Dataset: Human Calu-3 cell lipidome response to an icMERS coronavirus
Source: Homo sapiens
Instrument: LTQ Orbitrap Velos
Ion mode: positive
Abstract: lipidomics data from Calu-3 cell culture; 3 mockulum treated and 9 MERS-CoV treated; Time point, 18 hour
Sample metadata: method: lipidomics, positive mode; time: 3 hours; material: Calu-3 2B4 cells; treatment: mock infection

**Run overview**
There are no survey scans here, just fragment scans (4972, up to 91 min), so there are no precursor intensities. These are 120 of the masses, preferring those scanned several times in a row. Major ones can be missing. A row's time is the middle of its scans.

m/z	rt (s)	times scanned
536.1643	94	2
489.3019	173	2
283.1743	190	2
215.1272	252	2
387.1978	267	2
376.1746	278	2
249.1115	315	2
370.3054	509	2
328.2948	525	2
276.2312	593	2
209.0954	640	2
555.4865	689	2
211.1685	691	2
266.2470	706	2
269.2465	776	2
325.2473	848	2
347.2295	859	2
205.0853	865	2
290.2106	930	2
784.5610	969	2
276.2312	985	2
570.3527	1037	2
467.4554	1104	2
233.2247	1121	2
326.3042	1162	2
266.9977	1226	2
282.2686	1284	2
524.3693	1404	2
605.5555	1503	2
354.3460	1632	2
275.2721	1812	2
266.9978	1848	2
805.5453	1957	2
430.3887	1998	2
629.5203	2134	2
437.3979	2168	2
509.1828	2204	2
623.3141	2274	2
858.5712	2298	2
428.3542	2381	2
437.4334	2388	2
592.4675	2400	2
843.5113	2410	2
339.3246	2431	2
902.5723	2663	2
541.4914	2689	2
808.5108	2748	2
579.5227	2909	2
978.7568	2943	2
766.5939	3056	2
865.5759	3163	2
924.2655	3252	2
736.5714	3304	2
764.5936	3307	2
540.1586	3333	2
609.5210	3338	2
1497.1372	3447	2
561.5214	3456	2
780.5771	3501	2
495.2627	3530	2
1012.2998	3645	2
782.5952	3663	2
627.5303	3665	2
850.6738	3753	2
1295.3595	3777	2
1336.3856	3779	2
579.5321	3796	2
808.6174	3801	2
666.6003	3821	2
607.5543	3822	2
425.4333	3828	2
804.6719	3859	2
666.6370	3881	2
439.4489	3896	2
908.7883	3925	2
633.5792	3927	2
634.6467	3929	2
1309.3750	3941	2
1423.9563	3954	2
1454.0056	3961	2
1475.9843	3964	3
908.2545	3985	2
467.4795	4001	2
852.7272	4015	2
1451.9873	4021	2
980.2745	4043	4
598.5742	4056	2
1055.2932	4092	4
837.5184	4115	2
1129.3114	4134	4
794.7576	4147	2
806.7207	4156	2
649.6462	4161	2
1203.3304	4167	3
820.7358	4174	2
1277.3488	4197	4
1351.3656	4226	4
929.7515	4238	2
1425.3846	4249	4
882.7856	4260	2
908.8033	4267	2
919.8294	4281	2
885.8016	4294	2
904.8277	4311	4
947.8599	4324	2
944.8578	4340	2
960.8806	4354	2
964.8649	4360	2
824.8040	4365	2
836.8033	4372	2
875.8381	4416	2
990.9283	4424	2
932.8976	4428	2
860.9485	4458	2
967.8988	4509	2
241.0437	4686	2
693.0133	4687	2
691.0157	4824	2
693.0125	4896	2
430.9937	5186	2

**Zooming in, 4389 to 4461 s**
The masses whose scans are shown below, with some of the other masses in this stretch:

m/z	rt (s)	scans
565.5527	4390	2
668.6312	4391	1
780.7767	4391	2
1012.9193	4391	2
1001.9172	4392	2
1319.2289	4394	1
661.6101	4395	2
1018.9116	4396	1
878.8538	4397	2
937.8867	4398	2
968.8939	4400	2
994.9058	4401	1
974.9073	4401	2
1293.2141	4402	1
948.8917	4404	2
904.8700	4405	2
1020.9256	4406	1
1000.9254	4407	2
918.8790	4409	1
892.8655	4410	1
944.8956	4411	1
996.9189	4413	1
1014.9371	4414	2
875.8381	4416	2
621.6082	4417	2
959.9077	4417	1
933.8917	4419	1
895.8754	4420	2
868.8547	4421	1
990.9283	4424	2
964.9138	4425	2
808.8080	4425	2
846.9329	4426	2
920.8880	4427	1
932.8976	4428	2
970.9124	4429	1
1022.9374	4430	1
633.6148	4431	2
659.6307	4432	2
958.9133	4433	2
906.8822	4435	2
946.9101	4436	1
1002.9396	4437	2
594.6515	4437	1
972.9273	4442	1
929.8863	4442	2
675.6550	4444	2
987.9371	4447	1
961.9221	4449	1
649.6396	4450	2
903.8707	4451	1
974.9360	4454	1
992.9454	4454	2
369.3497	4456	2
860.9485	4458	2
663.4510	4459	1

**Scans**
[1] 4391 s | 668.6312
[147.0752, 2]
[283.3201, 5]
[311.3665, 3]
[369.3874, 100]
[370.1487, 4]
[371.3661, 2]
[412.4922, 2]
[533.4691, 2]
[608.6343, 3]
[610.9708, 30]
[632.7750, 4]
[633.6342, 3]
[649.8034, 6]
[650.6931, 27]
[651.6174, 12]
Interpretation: Ion formula probably C45H82NO2+. This scan alone may not settle the call. Some main peaks are unassigned, so the spectrum may be mixed.

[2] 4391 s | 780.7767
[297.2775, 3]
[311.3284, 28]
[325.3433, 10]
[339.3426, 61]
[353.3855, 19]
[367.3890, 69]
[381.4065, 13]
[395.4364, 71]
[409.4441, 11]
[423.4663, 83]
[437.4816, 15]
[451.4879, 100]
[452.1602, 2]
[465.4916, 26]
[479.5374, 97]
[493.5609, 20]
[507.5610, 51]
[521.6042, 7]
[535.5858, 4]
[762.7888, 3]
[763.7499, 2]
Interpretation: Ion formula probably C50H102NO4+.

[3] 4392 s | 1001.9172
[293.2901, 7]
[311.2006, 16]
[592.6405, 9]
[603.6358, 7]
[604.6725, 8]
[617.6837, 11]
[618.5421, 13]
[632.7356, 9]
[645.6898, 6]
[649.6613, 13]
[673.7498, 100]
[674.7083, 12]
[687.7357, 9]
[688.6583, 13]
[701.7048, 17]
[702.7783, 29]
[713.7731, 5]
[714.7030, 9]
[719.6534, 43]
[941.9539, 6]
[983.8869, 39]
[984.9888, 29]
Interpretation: Ion formula probably C63H121N2O6+. This ion alone may not settle the call.

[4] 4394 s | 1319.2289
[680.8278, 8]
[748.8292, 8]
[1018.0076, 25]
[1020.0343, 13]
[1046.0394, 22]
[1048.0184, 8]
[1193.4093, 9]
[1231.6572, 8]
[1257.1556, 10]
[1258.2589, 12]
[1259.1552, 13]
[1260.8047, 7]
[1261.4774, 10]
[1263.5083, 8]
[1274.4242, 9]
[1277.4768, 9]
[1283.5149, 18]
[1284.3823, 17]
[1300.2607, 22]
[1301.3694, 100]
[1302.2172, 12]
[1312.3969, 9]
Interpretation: Ion formula probably C90H160NO4+. This ion alone may not settle the call.

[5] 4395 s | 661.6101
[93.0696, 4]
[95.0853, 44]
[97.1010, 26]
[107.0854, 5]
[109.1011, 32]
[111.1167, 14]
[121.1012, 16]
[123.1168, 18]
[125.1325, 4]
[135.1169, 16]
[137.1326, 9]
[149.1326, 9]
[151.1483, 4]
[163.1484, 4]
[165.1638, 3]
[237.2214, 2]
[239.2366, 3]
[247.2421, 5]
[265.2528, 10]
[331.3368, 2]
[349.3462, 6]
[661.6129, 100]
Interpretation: Ion formula probably C43H81O4+.
Peak formulas, by exact mass:
  661.6129 C43H81O4+ (precursor)
  349.3462 C24H45O+
  331.3368 C24H43+
  265.2528 C18H33O+
  247.2421 C18H31+
  239.2366 C16H31O+
  237.2214 C16H29O+
  165.1638 C12H21+
  163.1484 C12H19+
  151.1483 C11H19+
  149.1326 C11H17+
  137.1326 C10H17+
  135.1169 C10H15+
  125.1325 C9H17+
  123.1168 C9H15+
  121.1012 C9H13+
  111.1167 C8H15+
  109.1011 C8H13+
  107.0854 C8H11+
  97.1010 C7H13+
  95.0853 C7H11+
  93.0696 C7H9+

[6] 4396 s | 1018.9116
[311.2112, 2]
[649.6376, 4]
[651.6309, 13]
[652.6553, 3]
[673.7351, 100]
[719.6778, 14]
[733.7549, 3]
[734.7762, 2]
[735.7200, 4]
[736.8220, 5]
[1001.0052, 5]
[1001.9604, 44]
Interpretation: Ion formula probably C67H120NO5+. This scan alone may not settle the call.

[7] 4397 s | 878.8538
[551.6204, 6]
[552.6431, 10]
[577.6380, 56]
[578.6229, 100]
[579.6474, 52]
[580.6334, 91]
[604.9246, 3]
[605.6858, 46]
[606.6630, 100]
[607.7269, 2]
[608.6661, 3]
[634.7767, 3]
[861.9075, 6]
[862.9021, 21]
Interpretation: Ion formula probably C56H112NO5+. This scan alone may not settle the call.

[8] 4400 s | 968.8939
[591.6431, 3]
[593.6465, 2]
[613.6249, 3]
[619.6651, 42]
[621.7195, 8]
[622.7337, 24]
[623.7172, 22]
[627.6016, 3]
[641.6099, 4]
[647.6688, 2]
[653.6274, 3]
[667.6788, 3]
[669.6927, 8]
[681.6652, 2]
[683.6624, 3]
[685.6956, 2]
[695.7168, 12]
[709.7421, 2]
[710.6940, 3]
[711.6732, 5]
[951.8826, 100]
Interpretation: Ion formula probably C63H118NO5+. This scan alone may not settle the call.

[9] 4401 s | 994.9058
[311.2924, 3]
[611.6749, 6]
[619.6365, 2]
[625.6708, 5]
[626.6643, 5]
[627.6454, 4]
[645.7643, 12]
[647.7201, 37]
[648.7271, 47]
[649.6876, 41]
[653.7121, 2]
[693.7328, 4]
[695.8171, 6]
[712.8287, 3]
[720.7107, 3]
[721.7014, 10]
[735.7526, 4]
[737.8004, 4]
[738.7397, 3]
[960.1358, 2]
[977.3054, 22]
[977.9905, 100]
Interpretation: Ion formula probably C65H118NO5+. The selected precursor is its M+2 isotope peak.

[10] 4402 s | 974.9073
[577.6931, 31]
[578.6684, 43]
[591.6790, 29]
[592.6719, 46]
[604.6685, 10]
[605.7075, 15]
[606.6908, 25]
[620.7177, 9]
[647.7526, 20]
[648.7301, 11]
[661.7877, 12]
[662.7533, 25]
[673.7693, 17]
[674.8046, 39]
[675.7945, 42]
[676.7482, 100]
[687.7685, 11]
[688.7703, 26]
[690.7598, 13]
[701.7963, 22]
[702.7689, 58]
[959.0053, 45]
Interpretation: Ion formula probably C62H120NO6+.

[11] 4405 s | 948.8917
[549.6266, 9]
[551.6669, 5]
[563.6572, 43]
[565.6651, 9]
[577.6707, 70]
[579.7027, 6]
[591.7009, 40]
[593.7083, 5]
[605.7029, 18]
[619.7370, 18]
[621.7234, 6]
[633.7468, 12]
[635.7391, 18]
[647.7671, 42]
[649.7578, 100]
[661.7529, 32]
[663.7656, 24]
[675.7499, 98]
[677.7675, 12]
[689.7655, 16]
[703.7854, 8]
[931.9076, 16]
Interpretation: Ion formula probably C60H118NO6+. This scan alone may not settle the call.

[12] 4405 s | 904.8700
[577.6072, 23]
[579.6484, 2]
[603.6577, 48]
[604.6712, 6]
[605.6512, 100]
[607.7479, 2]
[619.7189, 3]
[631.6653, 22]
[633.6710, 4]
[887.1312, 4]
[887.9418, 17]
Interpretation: Ion formula probably C58H114NO5+. This scan alone may not settle the call.

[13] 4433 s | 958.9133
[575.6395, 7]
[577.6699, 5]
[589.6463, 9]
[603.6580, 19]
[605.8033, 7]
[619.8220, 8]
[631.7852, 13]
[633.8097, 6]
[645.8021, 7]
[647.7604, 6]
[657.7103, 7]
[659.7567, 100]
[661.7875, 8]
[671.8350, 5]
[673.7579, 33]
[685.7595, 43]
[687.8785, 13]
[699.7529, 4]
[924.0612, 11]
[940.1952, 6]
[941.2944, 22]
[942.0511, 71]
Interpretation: Ion formula probably C62H120NO5+. This scan alone may not settle the call.

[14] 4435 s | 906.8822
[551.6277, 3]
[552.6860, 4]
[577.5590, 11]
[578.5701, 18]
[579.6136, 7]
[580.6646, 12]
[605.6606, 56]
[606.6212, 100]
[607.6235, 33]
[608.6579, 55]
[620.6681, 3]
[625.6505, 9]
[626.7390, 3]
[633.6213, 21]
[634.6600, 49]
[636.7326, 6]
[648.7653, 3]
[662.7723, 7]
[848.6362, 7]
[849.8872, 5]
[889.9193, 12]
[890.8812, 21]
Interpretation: Ion formula probably C58H116NO5+.

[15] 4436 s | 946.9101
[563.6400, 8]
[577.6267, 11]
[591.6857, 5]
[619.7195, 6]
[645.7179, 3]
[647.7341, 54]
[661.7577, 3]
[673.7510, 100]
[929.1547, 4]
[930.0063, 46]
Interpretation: Ion formula probably C61H120NO5+. This scan alone may not settle the call.

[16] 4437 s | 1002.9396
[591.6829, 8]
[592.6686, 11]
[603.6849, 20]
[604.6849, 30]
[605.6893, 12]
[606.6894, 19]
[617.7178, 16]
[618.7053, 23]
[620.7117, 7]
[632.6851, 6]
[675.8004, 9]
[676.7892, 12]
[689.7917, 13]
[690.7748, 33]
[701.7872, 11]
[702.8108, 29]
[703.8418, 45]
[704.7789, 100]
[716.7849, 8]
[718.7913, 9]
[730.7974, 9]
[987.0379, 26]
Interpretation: Composition C64H124NO6+; not identified further. This scan alone may not settle the call.

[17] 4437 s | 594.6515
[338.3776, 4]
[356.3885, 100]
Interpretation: Ion formula probably C40H84NO+. This scan alone may not settle the call.
Peak formulas, by exact mass:
  356.3885 C23H50NO+
  338.3776 C23H48N+

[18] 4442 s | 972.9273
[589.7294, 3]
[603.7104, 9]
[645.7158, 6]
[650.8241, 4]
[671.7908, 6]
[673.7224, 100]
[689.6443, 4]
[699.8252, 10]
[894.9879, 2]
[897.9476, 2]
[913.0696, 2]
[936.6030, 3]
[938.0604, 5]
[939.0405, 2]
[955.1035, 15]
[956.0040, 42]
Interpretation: Ion formula probably C63H122NO5+.
Peak formulas, by exact mass:
  673.7224 C47H93O+

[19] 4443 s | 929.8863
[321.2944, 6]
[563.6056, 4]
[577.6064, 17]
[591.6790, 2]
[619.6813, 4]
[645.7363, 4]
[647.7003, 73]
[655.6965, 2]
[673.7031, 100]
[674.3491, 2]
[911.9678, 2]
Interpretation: Ion formula probably C61H117O5+. This ion alone may not settle the call.

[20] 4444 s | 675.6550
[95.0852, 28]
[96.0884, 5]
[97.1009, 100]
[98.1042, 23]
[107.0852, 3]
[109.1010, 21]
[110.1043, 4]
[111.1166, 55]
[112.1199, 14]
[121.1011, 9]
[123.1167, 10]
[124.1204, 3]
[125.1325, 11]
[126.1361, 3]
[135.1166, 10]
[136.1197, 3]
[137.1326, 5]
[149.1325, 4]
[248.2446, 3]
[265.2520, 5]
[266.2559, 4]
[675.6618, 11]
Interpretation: Fragments with one fitting formula: 135.1166 C10H15+, 125.1325 C9H17+, 123.1167 C9H15+, 121.1011 C9H13+, 111.1166 C8H15+, 109.1010 C8H13+, 97.1009 C7H13+, 95.0852 C7H11+.

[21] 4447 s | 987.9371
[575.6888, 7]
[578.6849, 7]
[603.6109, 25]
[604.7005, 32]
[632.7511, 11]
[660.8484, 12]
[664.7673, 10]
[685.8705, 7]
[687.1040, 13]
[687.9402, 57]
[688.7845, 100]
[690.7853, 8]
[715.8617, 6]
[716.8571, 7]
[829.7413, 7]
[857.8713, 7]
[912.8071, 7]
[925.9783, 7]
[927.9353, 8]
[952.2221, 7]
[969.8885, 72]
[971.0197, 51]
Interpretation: Ion formula probably C63H123N2O5+. This ion alone may not settle the call.

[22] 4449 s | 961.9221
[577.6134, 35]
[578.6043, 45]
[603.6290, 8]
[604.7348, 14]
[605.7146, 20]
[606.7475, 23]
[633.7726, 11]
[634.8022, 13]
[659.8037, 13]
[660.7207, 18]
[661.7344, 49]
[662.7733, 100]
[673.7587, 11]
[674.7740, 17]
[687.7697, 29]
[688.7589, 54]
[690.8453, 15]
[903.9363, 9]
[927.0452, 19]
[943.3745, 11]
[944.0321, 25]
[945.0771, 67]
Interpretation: Ion formula probably C61H121N2O5+. This ion alone may not settle the call.

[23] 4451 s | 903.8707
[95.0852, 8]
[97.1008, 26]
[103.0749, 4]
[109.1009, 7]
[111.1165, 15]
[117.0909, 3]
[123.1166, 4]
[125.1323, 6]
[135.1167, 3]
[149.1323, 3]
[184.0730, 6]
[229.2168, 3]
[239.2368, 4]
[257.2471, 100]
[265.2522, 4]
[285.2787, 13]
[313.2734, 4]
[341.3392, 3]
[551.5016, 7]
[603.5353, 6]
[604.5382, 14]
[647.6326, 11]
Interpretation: Ion formula probably C59H115O5+.
Peak formulas, by exact mass:
  647.6326 C43H83O3+
  551.5016 C35H67O4+
  285.2787 C18H37O2+
  257.2471 C16H33O2+
  125.1323 C9H17+
  123.1166 C9H15+
  111.1165 C8H15+
  109.1009 C8H13+
  97.1008 C7H13+
  95.0852 C7H11+

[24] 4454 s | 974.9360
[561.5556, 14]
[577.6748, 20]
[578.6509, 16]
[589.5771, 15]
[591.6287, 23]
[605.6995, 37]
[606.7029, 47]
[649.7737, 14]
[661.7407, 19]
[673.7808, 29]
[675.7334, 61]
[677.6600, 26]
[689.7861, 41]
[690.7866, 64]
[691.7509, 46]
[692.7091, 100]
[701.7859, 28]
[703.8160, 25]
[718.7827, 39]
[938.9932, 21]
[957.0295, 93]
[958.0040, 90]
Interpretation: Ion formula probably C63H122NO5+. The selected precursor is its M+2 isotope peak.

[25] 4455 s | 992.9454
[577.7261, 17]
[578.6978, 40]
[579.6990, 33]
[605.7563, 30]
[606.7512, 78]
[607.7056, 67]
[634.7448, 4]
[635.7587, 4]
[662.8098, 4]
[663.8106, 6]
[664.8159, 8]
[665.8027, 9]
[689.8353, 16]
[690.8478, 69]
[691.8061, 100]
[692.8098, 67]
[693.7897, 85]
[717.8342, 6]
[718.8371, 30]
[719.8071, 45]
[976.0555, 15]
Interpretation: Ion formula probably C63H124NO6+. The selected precursor is its M+2 isotope peak.

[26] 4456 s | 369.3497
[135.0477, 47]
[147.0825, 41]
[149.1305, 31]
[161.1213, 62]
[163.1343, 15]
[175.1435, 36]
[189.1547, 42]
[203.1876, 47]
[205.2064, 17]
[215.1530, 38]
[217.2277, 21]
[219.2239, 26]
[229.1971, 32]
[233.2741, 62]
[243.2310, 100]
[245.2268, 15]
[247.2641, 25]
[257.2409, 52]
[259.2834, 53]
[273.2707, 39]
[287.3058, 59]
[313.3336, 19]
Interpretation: Composition C27H45+; not identified further. This scan alone may not settle the call. Some main peaks are unassigned, so the spectrum may be mixed.

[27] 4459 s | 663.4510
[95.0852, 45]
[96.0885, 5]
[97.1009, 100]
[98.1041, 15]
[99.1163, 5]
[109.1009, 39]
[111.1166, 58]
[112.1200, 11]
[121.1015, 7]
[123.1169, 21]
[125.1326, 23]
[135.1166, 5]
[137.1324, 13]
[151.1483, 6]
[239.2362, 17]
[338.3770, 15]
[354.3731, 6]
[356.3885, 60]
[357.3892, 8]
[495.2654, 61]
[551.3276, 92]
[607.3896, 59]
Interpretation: Ion formula probably C42H64O4P+.
Possible structures for C42H63O4P [M+H]+ (probability):
  Tris(2,4-di-tert-butylphenyl)phosphate, CC(C)(C)c1ccc(OP(=O)(Oc2ccc(C(C)(C)C)cc2C(C)(C)C)Oc2ccc(C(C)(C)C)cc2C(C)(C)C)c(C(C)(C)C)c1 0.21
  other 0.79
Peak formulas, by exact mass:
  607.3896 C38H56O4P+
  551.3276 C34H48O4P+
  495.2654 C30H40O4P+
  239.2362 C16H31O+
  151.1483 C11H19+
  137.1324 C10H17+
  135.1166 C10H15+
  125.1326 C9H17+
  123.1169 C9H15+
  121.1015 C9H13+
  111.1166 C8H15+
  109.1009 C8H13+
  99.1163 C7H15+
  97.1009 C7H13+
  95.0852 C7H11+

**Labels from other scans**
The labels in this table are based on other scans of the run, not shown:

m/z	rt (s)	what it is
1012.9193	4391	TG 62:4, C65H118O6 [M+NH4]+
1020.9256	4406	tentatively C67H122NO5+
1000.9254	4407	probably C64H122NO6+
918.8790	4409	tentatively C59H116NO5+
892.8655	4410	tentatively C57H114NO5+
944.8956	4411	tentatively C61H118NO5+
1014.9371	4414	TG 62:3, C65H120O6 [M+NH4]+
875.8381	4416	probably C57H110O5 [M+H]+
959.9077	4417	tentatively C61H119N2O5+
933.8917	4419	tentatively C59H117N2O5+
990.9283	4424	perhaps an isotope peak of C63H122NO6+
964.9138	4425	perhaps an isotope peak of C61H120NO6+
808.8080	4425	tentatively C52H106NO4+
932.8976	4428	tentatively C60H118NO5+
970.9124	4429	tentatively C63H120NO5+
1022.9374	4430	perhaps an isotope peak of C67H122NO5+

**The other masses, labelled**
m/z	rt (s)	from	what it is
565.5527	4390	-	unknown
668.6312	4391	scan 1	tentatively C45H82NO2+ (the spectrum may be mixed)
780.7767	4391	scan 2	tentatively C50H102NO4+
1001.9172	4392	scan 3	tentatively C63H121N2O6+
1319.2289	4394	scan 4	tentatively C90H160NO4+
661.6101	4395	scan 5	tentatively C43H81O4+
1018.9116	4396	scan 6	tentatively C67H120NO5+
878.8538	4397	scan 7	tentatively C56H112NO5+
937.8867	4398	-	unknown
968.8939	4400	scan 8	tentatively C63H118NO5+
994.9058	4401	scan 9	perhaps an isotope peak of C65H118NO5+
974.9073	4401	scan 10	tentatively C62H120NO6+
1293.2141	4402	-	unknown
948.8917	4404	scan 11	tentatively C60H118NO6+
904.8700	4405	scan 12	tentatively C58H114NO5+
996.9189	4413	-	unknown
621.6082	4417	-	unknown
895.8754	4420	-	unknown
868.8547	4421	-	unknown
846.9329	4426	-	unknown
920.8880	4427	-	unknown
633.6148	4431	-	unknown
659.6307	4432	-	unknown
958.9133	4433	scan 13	tentatively C62H120NO5+
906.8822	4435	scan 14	tentatively C58H116NO5+
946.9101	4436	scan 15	tentatively C61H120NO5+
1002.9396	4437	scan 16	probably C64H124NO6+
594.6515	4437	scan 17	tentatively C40H84NO+
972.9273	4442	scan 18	tentatively C63H122NO5+
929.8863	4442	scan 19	tentatively C61H117O5+
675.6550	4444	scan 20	unknown
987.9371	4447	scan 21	tentatively C63H123N2O5+
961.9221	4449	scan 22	tentatively C61H121N2O5+
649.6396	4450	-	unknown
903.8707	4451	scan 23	tentatively C59H115O5+
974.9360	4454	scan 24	perhaps an isotope peak of C63H122NO5+
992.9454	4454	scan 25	perhaps an isotope peak of C63H124NO6+
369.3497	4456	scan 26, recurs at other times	probably C27H45+ (the spectrum may be mixed) (perhaps background, or a peak's tail)
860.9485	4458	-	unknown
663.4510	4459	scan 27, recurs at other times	tentatively C42H64O4P+ (perhaps background, or a peak's tail)